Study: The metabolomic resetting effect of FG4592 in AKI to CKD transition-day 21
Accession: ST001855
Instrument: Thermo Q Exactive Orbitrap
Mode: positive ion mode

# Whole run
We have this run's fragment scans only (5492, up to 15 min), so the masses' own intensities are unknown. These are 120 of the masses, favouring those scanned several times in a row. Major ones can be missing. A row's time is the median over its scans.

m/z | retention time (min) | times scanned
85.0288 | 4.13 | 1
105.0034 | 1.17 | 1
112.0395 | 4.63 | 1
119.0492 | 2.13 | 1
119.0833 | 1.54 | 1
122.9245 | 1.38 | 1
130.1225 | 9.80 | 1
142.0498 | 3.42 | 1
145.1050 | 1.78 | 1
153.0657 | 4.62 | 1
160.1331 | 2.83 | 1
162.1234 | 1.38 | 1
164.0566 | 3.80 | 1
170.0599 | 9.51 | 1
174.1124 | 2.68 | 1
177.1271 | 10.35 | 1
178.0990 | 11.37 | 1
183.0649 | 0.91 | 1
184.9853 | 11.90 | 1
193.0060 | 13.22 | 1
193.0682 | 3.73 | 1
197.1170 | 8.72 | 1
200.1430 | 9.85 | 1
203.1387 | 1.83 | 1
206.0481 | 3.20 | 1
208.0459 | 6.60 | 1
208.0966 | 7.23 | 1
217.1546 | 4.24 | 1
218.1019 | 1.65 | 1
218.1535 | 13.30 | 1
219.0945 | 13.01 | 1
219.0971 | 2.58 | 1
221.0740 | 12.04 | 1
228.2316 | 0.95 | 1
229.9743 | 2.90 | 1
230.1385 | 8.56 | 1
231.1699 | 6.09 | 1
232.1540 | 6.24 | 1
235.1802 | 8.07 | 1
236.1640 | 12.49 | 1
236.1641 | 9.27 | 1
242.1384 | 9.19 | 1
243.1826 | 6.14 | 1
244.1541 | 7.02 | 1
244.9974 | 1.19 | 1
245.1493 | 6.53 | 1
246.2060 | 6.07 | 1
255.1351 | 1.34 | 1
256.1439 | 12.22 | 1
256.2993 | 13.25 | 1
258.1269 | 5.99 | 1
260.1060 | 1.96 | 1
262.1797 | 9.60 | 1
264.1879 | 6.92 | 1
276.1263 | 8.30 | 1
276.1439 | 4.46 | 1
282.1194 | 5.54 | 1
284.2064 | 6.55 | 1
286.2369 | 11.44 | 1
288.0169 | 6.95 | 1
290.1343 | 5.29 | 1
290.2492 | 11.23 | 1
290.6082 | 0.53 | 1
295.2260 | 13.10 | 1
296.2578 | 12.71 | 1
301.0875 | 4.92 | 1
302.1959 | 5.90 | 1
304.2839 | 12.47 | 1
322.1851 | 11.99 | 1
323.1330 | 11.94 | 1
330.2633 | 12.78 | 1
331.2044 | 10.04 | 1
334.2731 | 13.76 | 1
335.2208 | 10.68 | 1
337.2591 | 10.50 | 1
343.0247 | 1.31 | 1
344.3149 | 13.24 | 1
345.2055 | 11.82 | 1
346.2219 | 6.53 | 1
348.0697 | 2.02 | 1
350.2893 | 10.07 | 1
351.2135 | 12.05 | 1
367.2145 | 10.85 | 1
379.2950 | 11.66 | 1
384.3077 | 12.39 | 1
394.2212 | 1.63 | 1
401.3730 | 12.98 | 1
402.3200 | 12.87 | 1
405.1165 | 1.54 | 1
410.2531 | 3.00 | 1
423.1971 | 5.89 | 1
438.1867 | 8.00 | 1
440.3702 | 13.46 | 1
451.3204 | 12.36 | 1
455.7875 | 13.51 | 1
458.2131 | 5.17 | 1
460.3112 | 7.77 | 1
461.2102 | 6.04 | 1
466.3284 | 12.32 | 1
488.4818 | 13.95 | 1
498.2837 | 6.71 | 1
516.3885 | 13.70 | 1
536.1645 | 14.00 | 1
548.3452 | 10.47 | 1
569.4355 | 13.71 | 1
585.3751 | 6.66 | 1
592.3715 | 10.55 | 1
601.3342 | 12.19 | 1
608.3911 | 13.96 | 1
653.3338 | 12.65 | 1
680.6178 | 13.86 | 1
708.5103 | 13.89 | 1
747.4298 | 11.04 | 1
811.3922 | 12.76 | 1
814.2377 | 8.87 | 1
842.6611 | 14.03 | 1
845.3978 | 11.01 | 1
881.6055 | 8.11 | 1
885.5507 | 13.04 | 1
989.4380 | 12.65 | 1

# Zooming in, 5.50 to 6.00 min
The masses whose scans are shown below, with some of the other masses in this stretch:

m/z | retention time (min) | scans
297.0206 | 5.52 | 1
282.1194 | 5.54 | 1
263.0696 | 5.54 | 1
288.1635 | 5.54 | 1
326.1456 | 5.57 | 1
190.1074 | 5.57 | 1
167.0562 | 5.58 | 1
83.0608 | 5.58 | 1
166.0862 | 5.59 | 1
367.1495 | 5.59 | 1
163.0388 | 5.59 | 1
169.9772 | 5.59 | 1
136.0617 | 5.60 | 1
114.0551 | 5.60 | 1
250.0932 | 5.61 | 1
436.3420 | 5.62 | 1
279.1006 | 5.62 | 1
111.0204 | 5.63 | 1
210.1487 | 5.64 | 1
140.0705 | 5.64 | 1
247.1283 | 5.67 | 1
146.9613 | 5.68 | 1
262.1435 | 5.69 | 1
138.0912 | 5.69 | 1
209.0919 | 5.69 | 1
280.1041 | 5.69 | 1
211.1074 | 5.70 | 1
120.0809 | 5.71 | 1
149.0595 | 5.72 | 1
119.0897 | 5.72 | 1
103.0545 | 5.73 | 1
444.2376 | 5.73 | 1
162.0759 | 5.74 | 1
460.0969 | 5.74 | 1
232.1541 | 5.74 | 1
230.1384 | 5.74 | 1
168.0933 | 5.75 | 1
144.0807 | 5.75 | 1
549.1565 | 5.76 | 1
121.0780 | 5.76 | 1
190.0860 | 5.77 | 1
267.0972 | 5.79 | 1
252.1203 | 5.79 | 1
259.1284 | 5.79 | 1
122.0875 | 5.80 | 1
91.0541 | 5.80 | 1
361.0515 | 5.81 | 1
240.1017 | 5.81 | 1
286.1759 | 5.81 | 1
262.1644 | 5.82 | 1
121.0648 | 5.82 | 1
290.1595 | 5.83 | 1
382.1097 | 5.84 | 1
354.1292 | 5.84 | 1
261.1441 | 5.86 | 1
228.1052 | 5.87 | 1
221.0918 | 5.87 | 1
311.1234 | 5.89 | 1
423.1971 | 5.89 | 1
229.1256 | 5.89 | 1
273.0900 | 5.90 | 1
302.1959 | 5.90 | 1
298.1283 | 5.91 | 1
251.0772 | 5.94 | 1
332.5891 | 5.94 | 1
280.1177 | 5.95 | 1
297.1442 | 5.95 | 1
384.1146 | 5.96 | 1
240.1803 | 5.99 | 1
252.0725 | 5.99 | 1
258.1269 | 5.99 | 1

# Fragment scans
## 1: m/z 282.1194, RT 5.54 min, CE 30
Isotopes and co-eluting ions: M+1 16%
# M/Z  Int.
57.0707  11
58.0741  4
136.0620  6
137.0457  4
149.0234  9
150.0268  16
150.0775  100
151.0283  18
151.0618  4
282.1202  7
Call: The ion is C11H16N5O4+. Confidence 1.00.
Assigned peaks:
  57.0707: C4H9+
  136.0620: C5H6N5+ loss of C6H10O4
  149.0234: C8H5O3+ loss of C3H11N5O
  150.0775: C6H8N5+ loss of C5H8O4
  282.1202: precursor

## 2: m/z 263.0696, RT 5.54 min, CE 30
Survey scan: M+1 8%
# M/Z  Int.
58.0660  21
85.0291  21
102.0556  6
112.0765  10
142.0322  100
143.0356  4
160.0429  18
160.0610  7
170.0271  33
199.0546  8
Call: C9H15N2O5S+; most likely C9H14N2O5S as [M+H]+. No structure assigned. Confidence 0.84. Class: Carboxylic acids and derivatives.
Ranked candidates for C9H14N2O5S [M+H]+:
  O=CCCC(=O)NC(CS)C(=O)NCC(=O)O (in silico), p=0.20
  something else, p=0.80
Assigned peaks:
  58.0660: C3H8N+
  85.0291: C4H5O2+ loss of C5H10N2O3S
  102.0556: C4H8NO2+ loss of C5H7NO3S
  112.0765: C6H10NO+ loss of C3H5NO4S
  142.0322: C6H8NOS+ loss of C3H7NO4
  160.0429: C6H10NO2S+ loss of C3H5NO3
  160.0610: C6H10NO4+ loss of C3H5NOS
  170.0271: C7H8NO2S+ loss of C2H7NO3
  199.0546: C8H11N2O2S+ loss of CH2O2 + H2O

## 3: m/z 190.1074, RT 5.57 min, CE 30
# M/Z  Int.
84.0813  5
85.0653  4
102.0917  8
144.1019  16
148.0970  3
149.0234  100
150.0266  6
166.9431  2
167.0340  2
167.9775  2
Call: The ion is C8H16NO4+. Much of the strong signal is not assigned to this ion. The spectrum may be mixed.

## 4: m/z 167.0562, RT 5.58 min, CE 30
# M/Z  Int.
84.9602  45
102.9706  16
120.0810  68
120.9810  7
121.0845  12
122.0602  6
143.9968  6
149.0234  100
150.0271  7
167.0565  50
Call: C6H7N4O2+; most likely C6H6N4O2 as [M+H]+. No structure assigned. The spectrum may be mixed.

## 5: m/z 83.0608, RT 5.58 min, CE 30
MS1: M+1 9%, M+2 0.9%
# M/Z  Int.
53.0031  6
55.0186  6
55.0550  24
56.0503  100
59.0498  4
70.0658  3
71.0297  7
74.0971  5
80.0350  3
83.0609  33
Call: Losses from the precursor: HCN to 56.0503.

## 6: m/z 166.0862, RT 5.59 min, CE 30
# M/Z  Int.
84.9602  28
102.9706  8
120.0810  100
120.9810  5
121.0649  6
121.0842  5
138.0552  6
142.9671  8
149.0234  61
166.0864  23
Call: [M+H]+ of C9H11NO2, probably Phenylalanine, NC(Cc1ccccc1)C(=O)O. Confidence 0.86. The spectrum may be mixed.
Ranked candidates for C9H11NO2 [M+H]+:
  Phenylalanine, NC(Cc1ccccc1)C(=O)O, p=0.86
  something else, p=0.14
Assigned peaks:
  120.0810: C8H10N+ phenylalanine immonium
  121.0649: C8H9O+ loss of CH3NO
  138.0552: C7H8NO2+ loss of C2H4
  166.0864: precursor

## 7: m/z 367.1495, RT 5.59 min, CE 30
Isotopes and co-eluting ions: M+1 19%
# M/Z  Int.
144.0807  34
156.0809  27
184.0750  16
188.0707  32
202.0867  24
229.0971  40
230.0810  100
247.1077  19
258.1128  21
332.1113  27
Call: Likely 1-beta-D-Glucopyranosyl-L-tryptophan, NC(Cc1cn(C2OC(CO)C(O)C(O)C2O)c2ccccc12)C(=O)O or a close isomer (C17H22N2O7, [M+H]+). Confidence 0.75.
Assigned peaks:
  144.0807: C10H10N+
  156.0809: C11H10N+
  188.0707: C11H10NO2+ loss of C6H13NO5
  202.0867: C12H12NO2+ loss of C5H11NO5
  229.0971: C13H13N2O2+ loss of C4H10O5
  230.0810: C13H12NO3+ loss of C4H11NO4
  247.1077: C13H15N2O3+ loss of C4H8O4
  258.1128: C15H16NO3+ loss of C2H7NO4

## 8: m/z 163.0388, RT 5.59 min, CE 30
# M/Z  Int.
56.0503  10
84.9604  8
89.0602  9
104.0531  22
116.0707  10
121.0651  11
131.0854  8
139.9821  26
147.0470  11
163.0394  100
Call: The ion is C9H7O3+. This ion alone may not settle the call. The spectrum may be mixed.

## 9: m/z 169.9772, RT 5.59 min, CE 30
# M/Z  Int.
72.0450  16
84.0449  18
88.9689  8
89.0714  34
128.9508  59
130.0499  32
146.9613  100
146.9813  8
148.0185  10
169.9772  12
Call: Reads as iron adduct ion (FeC4H6N2O2+). Confidence 0.97.

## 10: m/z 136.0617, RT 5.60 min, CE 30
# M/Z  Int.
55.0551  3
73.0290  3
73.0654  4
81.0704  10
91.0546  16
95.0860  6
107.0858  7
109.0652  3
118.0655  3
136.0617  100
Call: Best ion formula, uncertain: C5H6N5+. The spectrum may be mixed.

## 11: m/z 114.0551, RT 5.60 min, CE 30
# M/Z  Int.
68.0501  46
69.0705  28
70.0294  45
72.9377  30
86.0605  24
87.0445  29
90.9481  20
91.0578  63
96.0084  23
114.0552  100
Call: Best ion formula, uncertain: C5H8NO2+. May be an in-source fragment. The spectrum may be mixed.

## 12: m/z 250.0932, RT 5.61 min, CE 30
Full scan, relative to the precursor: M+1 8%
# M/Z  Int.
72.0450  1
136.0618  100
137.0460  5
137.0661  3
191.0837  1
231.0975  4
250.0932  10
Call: The ion is C10H12N5O3+. This ion alone may not settle the call. Confidence 0.98.
Assigned peaks:
  136.0618: C5H6N5+ loss of C5H6O3
  137.0460: C5H5N4O+ loss of C5H7NO2
  250.0932: precursor

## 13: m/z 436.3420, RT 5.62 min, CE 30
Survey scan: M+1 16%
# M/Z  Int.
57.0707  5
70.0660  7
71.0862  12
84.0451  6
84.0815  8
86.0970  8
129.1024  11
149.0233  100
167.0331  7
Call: C26H46NO4+; most likely C26H42O4 as [M+NH4]+. No structure assigned. Confidence 0.99. Class: Benzene and substituted derivatives.
Assigned peaks:
  57.0707: C4H9+
  71.0862: C5H11+
  149.0233: C8H5O3+

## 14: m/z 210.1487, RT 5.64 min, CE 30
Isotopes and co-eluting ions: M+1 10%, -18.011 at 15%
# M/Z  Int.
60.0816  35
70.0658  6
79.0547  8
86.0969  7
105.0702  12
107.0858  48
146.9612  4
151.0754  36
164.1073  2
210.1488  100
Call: The ion is C12H20NO2+. Confidence 1.00.
Assigned peaks:
  60.0816: C3H10N+ loss of C9H10O2
  70.0658: C4H8N+ loss of C8H12O2
  79.0547: C6H7+ loss of C6H13NO2
  86.0969: C5H12N+ loss of C7H8O2
  105.0702: C8H9+ loss of C4H11NO2
  107.0858: C8H11+ loss of C4H9NO2
  151.0754: C9H11O2+ loss of C3H9N
  164.1073: C10H14NO+ loss of C2H6O
  210.1488: precursor

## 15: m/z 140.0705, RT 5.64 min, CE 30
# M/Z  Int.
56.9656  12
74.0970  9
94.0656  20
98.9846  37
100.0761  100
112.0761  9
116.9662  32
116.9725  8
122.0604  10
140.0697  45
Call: The ion is C7H10NO2+. Confidence 0.94.
Assigned peaks:
  94.0656: C6H8N+ loss of CH2O2
  112.0761: C6H10NO+ loss of CO
  122.0604: C7H8NO+ loss of H2O
  140.0697: precursor

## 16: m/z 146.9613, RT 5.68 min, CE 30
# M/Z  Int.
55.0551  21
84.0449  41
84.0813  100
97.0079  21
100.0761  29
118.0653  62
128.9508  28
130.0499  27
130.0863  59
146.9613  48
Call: Not annotated. The spectrum may be mixed.

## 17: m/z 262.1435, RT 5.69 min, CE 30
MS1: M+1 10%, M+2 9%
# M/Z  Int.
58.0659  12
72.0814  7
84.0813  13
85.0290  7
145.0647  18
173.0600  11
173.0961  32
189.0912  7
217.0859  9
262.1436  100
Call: The ion is C15H20NO3+. Confidence 0.98.
Assigned peaks:
  58.0659: C3H8N+
  72.0814: C4H10N+ loss of C11H10O3
  84.0813: C5H10N+ loss of C10H10O3
  85.0290: C4H5O2+ loss of C11H15NO
  145.0647: C10H9O+ loss of C5H11NO2
  173.0600: C11H9O2+ loss of C4H11NO
  173.0961: C12H13O+ loss of C3H7NO2
  189.0912: C12H13O2+ loss of C3H7NO
  217.0859: C13H13O3+ loss of C2H7N
  262.1436: precursor

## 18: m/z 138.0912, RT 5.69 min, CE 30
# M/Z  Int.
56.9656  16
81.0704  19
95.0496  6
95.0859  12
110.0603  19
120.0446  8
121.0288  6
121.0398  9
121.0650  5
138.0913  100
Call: The ion is C8H12NO+. Confidence 0.93.
Ranked candidates for C8H11NO [M+H]+:
  Tyramine, NCCc1ccc(O)cc1, p=0.08
  4-Methoxybenzylamine, COc1ccc(CN)cc1, p=0.03
  something else, p=0.89
Assigned peaks:
  81.0704: C6H9+ loss of C2H3NO
  95.0496: C6H7O+ loss of C2H5N
  95.0859: C7H11+ loss of HNCO
  110.0603: C6H8NO+ loss of C2H4
  121.0650: C8H9O+ loss of NH3
  138.0913: precursor

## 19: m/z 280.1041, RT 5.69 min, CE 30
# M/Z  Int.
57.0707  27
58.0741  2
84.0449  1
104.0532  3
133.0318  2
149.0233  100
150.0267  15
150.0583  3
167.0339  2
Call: Unknown. The spectrum may be mixed.

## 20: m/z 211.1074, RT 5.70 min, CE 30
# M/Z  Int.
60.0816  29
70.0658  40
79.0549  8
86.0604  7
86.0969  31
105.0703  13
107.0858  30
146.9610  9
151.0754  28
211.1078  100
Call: Best ion formula, uncertain: C10H15N2O3+. Confidence 0.83. The spectrum may be mixed.
Assigned peaks:
  60.0816: C3H10N+ loss of C7H5NO3
  70.0658: C4H8N+ loss of C6H7NO3
  79.0549: C6H7+ loss of C4H8N2O3
  86.0604: C4H8NO+ loss of C6H7NO2
  86.0969: C5H12N+ loss of C5H3NO3
  105.0703: C8H9+ loss of C2H6N2O3
  107.0858: C8H11+ loss of C2H4N2O3
  151.0754: C9H11O2+ loss of CH4N2O
  211.1078: precursor

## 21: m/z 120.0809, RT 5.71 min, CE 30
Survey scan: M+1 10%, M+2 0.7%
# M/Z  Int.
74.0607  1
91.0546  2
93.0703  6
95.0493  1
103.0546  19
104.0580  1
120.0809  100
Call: The ion is C8H10N+. Confidence 1.00.
Assigned peaks:
  91.0546: C7H7+ loss of CH3N
  93.0703: C7H9+ loss of HCN
  103.0546: C8H7+ loss of NH3
  120.0809: precursor

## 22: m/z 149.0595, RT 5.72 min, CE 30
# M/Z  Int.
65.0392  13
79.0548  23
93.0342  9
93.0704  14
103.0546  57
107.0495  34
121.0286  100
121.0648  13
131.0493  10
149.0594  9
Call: The ion is C9H9O2+. Confidence 1.00.
Assigned peaks:
  65.0392: C5H5+ loss of C4H4O2
  79.0548: C6H7+ loss of C3H2O2
  93.0342: C6H5O+ loss of C3H4O
  93.0704: C7H9+ loss of C2O2
  103.0546: C8H7+ loss of CH2O2
  107.0495: C7H7O+ loss of C2H2O
  121.0286: C7H5O2+ loss of C2H4
  121.0648: C8H9O+ loss of CO
  131.0493: C9H7O+ loss of H2O
  149.0594: precursor

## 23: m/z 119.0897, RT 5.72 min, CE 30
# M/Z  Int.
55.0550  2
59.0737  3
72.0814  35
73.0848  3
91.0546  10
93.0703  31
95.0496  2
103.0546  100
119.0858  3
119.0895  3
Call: No annotation. The spectrum may be mixed.

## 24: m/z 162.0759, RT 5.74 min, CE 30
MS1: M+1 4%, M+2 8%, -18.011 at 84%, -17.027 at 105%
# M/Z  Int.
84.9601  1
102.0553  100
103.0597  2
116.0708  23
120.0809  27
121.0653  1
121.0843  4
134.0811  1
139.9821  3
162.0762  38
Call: C6H12NO4+; most likely C6H11NO4 as [M+H]+. No structure assigned. Confidence 0.97.
Ranked candidates for C6H11NO4 [M+H]+:
  2-(ethylamino)butanedioic acid, CCNC(CC(=O)O)C(=O)O, p=0.13
  something else, p=0.87
Assigned peaks:
  102.0553: C4H8NO2+ loss of C2H4O2
  116.0708: C5H10NO2+ loss of CH2O2
  162.0762: precursor

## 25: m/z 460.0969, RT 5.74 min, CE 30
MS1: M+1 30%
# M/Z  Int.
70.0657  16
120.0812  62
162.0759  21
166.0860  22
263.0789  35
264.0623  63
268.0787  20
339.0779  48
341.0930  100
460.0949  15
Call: Small ions: 120.0812 C8H10N+, 70.0657 C4H8N+. Often a marker: 120.0812 (phenylalanine immonium), 70.0657 (proline immonium); isomers are possible.

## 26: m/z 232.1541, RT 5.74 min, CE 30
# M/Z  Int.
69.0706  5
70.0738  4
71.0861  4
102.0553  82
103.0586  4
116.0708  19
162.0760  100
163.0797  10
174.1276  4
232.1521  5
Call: The ion is C11H22NO4+. Confidence 1.00. Class: Carboxylic acids and derivatives.
Assigned peaks:
  69.0706: C5H9+ loss of C6H13NO4
  71.0861: C5H11+ loss of C6H11NO4
  102.0553: C4H8NO2+ loss of C7H14O2
  116.0708: C5H10NO2+ loss of C6H12O2
  162.0760: C6H12NO4+ loss of C5H10
  232.1521: precursor

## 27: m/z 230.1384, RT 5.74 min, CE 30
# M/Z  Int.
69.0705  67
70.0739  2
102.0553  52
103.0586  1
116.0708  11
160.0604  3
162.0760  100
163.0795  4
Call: The ion is C11H20NO4+. Confidence 0.99. Class: Carboxylic acids and derivatives.
Assigned peaks:
  69.0705: C5H9+ loss of C6H11NO4
  102.0553: C4H8NO2+ loss of C7H12O2
  116.0708: C5H10NO2+ loss of C6H10O2
  162.0760: C6H12NO4+ loss of C5H8

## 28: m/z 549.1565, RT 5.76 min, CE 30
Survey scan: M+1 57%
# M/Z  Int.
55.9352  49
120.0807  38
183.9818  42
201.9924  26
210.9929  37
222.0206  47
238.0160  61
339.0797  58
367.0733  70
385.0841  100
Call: Small ions: 120.0807 C8H10N+. Often a marker: 120.0807 (phenylalanine immonium); isomers are possible.

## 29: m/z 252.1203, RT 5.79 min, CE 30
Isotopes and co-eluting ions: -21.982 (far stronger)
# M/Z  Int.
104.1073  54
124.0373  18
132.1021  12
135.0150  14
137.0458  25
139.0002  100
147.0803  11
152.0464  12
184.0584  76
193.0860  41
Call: The ion is C11H19NNaO4+. This ion alone may not settle the call. Confidence 0.97.
Assigned peaks:
  104.1073: C5H14NO+ loss of C6H5NaO3
  124.0373: C4H7NNaO2+ loss of C7H12O2
  132.1021: C6H14NO2+ loss of C5H5NaO2
  139.0002: C4H4NaO4+ loss of C7H15N
  147.0803: C10H11O+
  152.0464: C8H8O3+•
  184.0584: C6H11NNaO4+ loss of C5H8
  193.0860: C11H13O3+

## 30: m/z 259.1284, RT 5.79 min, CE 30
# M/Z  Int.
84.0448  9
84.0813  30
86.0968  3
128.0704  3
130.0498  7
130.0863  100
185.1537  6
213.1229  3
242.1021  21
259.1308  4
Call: C11H19N2O5+; most likely C11H18N2O5 as [M+H]+. No structure assigned. Confidence 0.94. Class: Carboxylic acids and derivatives.
Ranked candidates for C11H18N2O5 [M+H]+:
  COC(=O)C1CCCN1C(=O)CCC(N)C(=O)O (in silico), p=0.14
  something else, p=0.86
Assigned peaks:
  84.0448: C4H6NO+ loss of C7H13NO4
  84.0813: C5H10N+ loss of C6H9NO5
  130.0498: C5H8NO3+ loss of C6H11NO2
  130.0863: C6H12NO2+ loss of C5H7NO3
  242.1021: C11H16NO5+ loss of NH3
  259.1308: precursor

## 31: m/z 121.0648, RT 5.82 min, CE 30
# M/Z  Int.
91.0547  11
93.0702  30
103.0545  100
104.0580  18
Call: The ion is C8H9O+. Confidence 1.00.
Assigned peaks:
  91.0547: C7H7+ loss of CH2O
  93.0702: C7H9+ loss of CO
  103.0545: C8H7+ loss of H2O

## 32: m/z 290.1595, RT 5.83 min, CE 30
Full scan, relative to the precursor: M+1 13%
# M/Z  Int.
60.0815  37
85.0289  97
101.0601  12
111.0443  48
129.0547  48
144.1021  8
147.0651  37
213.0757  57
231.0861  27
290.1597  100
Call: CAR 6:1;O2, C13H23NO6, [M+H]+ (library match).
Assigned peaks:
  60.0815: C3H10N+
  85.0289: C4H5O2+
  111.0443: C6H7O2+ loss of C7H17NO4
  129.0547: C6H9O3+ loss of C7H15NO3
  144.1021: C7H14NO2+ loss of C6H10O4
  213.0757: C10H13O5+
  231.0861: C10H15O6+ loss of C3H9N
  290.1597: precursor

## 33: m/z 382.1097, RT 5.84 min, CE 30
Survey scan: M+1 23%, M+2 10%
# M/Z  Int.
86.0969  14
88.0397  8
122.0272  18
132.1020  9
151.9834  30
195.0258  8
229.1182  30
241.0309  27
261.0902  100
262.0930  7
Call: C13H24N3O6S2+; most likely C13H23N3O6S2 as [M+H]+. No structure assigned. Confidence 0.97.
Assigned peaks:
  86.0969: C5H12N+
  88.0397: C3H6NO2+
  122.0272: C3H8NO2S+
  132.1020: C6H14NO2+
  151.9834: C3H6NO2S2+
  229.1182: C10H17N2O4+ loss of C3H7NO2S2
  241.0309: C6H13N2O4S2+ loss of C7H11NO2
  261.0902: C10H17N2O4S+ loss of C3H7NO2S

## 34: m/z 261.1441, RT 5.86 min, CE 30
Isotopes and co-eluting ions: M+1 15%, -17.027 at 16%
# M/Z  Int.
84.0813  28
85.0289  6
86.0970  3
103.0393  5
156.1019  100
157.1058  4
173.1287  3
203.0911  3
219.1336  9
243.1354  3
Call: C11H21N2O5+; most likely C11H20N2O5 as [M+H]+. No structure assigned. Confidence 0.97.
Ranked candidates for C11H20N2O5 [M+H]+:
  CC(=O)NC(CCCCNC(=O)C(C)O)C(=O)O (in silico), p=0.13
  something else, p=0.87
Assigned peaks:
  84.0813: C5H10N+ loss of C6H11NO5
  85.0289: C4H5O2+ loss of C7H16N2O3
  103.0393: C4H7O3+ loss of C7H14N2O2
  156.1019: C8H14NO2+ loss of C3H7NO3
  219.1336: C9H19N2O4+ loss of C2H2O

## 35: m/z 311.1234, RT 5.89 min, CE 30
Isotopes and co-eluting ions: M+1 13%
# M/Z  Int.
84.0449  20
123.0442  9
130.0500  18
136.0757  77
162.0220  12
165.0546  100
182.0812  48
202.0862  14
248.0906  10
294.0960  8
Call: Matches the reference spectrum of Glutamyltyrosine. Formula C14H18N2O6, ion [M+H]+, structure NC(CCC(O)=NC(Cc1ccc(O)cc1)C(=O)O)C(=O)O.
Assigned peaks:
  84.0449: C4H6NO+
  123.0442: C7H7O2+ loss of C7H12N2O4
  130.0500: C5H8NO3+ loss of C9H11NO3
  136.0757: C8H10NO+ tyrosine immonium
  165.0546: C9H9O3+ (*C(Cc1ccc(O)cc1)C(=O)O)
  182.0812: C9H12NO3+ loss of C5H7NO3
  202.0862: C12H12NO2+ loss of C2H7NO4

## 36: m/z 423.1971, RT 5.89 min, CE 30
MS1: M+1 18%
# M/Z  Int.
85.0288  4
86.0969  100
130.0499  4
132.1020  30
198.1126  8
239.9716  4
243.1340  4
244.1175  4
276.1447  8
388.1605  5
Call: C17H31N2O10+; most likely C17H30N2O10 as [M+H]+. No structure assigned. Confidence 0.92. Class: Carboxylic acids and derivatives.
Assigned peaks:
  86.0969: C5H12N+
  132.1020: C6H14NO2+
  198.1126: C10H16NO3+
  243.1340: C11H19N2O4+ loss of C6H12O6
  276.1447: C12H22NO6+ loss of C5H9NO4
  388.1605: C17H26NO9+ loss of H2O + NH3

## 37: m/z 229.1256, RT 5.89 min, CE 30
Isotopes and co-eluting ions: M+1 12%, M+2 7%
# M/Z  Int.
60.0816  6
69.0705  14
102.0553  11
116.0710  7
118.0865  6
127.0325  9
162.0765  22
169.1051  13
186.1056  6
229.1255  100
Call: Losses from the precursor: C2H4O2 to 169.1051. Small ions: 118.0865 C5H12NO2+, 116.0710 C5H10NO2+, 102.0553 C4H8NO2+, 69.0705 C5H9+.

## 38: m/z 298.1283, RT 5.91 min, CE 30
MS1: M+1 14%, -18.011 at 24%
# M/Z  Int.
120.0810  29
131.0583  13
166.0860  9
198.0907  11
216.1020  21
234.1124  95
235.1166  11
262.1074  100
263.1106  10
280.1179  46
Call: Level 3: related to the [M+H]+ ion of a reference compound, O=CC(NC(Cc1ccccc1)C(=O)O)C(O)C(O)C(O)CO, with -CH2O (-30.0106 Da). 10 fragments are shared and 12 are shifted. So [M+H]+ of C14H19NO6. The link is tentative.
Assigned peaks:
  120.0810: C8H10N+ loss of C6H10O6
  166.0860: C9H12NO2+ loss of C5H8O4
  216.1020: C13H14NO2+
  234.1124: C13H16NO3+ loss of CH2O2 + H2O
  262.1074: C14H16NO4+ loss of 2 H2O
  280.1179: C14H18NO5+ loss of H2O

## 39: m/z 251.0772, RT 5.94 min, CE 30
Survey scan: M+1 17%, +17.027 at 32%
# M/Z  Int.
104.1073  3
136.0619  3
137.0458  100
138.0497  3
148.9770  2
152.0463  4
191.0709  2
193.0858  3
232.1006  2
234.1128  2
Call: C10H11N4O4+; most likely C10H10N4O4 as [M+H]+. No structure assigned. Confidence 0.92.
Ranked candidates:
  O=c1[nH]cnc2c1ncn2C1OC(CO)=CC1O as [M+H]+, p=0.10
  O=c1[nH]cnc2c1ncn2C1C=C(O)C(CO)O1 as [M+H]+ (in silico), p=0.05
  Inosine, O=c1nc[nH]c2c1ncn2C1OC(CO)C(O)C1O as [M+H-H2O]+, p=0.03
  something else, p=0.82
Assigned peaks:
  137.0458: C5H5N4O+ loss of C5H6O3

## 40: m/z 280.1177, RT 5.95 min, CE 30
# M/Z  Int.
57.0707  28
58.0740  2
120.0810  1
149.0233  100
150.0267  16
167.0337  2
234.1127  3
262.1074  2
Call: The ion is C14H18NO5+. Confidence 0.99.
Assigned peaks:
  57.0707: C4H9+
  149.0233: C8H5O3+ loss of C6H13NO2

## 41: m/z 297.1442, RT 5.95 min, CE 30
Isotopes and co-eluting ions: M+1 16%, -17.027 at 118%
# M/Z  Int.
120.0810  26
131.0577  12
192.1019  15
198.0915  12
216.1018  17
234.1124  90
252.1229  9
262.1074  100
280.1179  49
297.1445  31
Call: The ion is C14H21N2O5+. This ion alone may not settle the call. Confidence 0.97.
Assigned peaks:
  120.0810: C8H10N+ loss of C6H11NO5
  192.1019: C11H14NO2+ loss of C3H7NO3
  198.0915: C13H12NO+
  216.1018: C13H14NO2+
  234.1124: C13H16NO3+ loss of CH5NO2
  252.1229: C13H18NO4+ loss of CH3NO
  262.1074: C14H16NO4+ loss of H2O + NH3
  280.1179: C14H18NO5+ loss of NH3
  297.1445: precursor

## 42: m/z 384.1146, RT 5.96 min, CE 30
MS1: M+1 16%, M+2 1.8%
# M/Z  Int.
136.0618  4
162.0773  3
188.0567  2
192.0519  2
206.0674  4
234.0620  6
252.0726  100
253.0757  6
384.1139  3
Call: S-N6-succinyladenosine, C14H17N5O8, [M+H]+, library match (level 2). SMILES O=C(O)CC(Nc1ncnc2c1ncn2C1OC(CO)C(O)C1O)C(=O)O Isomers are not excluded. Belongs to Nucleosides, nucleotides, and analogues > Purine nucleosides.
Assigned peaks:
  136.0618: C5H6N5+ protonated adenine
  192.0519: C7H6N5O2+ loss of C7H12O6
  206.0674: C8H8N5O2+ loss of C6H10O6
  252.0726: C9H10N5O4+ (*n1cnc2c(NC(CC(=O)O)C(=O)O)ncnc21)
  384.1139: precursor

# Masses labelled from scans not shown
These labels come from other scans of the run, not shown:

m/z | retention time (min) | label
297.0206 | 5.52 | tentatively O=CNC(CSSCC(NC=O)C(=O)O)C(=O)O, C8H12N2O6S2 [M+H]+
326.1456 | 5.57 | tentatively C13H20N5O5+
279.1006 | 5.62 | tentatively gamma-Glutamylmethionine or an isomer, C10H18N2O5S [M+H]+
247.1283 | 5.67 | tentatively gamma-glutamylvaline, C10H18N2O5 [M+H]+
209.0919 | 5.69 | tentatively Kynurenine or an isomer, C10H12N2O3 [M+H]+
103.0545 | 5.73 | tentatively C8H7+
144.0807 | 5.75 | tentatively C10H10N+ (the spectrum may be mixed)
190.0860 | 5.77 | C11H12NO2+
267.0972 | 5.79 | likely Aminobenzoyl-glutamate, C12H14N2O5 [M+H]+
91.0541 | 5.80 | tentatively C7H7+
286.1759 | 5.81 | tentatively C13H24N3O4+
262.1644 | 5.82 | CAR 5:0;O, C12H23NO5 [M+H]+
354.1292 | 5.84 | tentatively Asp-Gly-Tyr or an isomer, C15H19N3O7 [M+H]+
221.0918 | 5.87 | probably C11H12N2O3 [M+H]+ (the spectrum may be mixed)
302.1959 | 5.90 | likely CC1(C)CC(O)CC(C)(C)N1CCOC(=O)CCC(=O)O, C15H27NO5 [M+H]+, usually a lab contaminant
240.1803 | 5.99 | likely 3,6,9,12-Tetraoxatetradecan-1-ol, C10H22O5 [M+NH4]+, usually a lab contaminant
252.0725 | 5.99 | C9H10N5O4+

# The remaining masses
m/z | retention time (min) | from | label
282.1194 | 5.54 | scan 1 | C11H16N5O4+
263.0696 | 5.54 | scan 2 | probably C9H14N2O5S [M+H]+
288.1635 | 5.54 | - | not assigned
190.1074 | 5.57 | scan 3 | probably C8H16NO4+ (the spectrum may be mixed)
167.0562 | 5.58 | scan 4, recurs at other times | probably C6H6N4O2 [M+H]+ (the spectrum may be mixed) (perhaps background, or a peak's tail)
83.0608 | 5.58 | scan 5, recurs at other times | not assigned (perhaps background, or a peak's tail)
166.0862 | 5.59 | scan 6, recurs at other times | likely Phenylalanine, C9H11NO2 [M+H]+ (the spectrum may be mixed) (perhaps background, or a peak's tail)
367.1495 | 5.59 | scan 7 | likely 1-beta-D-Glucopyranosyl-L-tryptophan or an isomer, C17H22N2O7 [M+H]+
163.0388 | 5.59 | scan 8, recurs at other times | probably C9H7O3+ (the spectrum may be mixed) (perhaps background, or a peak's tail)
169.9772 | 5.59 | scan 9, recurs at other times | probably an iron adduct ion (perhaps background, or a peak's tail)
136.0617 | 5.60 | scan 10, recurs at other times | tentatively C5H6N5+ (the spectrum may be mixed) (perhaps background, or a peak's tail)
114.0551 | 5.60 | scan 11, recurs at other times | tentatively C5H8NO2+ (the spectrum may be mixed) (perhaps background, or a peak's tail)
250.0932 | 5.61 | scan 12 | probably C10H12N5O3+
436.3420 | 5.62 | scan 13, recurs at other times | probably C26H42O4 [M+NH4]+ (perhaps background, or a peak's tail)
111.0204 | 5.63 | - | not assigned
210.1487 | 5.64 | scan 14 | C12H20NO2+
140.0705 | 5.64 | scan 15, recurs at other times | C7H10NO2+ (perhaps background, or a peak's tail)
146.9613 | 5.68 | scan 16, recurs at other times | not assigned (perhaps background, or a peak's tail)
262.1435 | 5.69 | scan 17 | C15H20NO3+
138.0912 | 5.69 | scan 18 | C8H12NO+
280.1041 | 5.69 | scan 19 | not assigned
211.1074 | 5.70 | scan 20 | tentatively C10H15N2O3+ (the spectrum may be mixed)
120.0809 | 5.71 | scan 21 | C8H10N+
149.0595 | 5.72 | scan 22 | C9H9O2+
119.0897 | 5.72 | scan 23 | not assigned
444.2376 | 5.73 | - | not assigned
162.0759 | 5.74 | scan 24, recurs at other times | probably C6H11NO4 [M+H]+ (perhaps background, or a peak's tail)
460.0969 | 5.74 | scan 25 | not assigned
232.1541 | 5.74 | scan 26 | C11H22NO4+
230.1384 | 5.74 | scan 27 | C11H20NO4+
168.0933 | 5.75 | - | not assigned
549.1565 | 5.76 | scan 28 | not assigned
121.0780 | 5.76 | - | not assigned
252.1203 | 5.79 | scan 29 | probably C11H19NNaO4+
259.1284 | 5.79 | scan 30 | probably C11H18N2O5 [M+H]+
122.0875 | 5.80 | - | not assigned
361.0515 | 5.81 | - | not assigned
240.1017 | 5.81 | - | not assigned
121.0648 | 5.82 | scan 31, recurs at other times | C8H9O+ (perhaps background, or a peak's tail)
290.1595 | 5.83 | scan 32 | putatively CAR 6:1;O2, C13H23NO6 [M+H]+
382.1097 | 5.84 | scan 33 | probably C13H23N3O6S2 [M+H]+
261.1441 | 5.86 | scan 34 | probably C11H20N2O5 [M+H]+
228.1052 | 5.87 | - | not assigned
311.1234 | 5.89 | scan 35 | putatively Glutamyltyrosine, C14H18N2O6 [M+H]+
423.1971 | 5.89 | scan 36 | probably C17H30N2O10 [M+H]+
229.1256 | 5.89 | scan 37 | not assigned
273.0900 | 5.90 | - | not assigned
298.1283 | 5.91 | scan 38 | probably C14H19NO6 [M+H]+
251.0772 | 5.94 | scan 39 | probably C10H10N4O4 [M+H]+
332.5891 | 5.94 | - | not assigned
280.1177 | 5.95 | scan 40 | C14H18NO5+
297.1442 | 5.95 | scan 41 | probably C14H21N2O5+
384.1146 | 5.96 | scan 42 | putatively S-N6-succinyladenosine, C14H17N5O8 [M+H]+
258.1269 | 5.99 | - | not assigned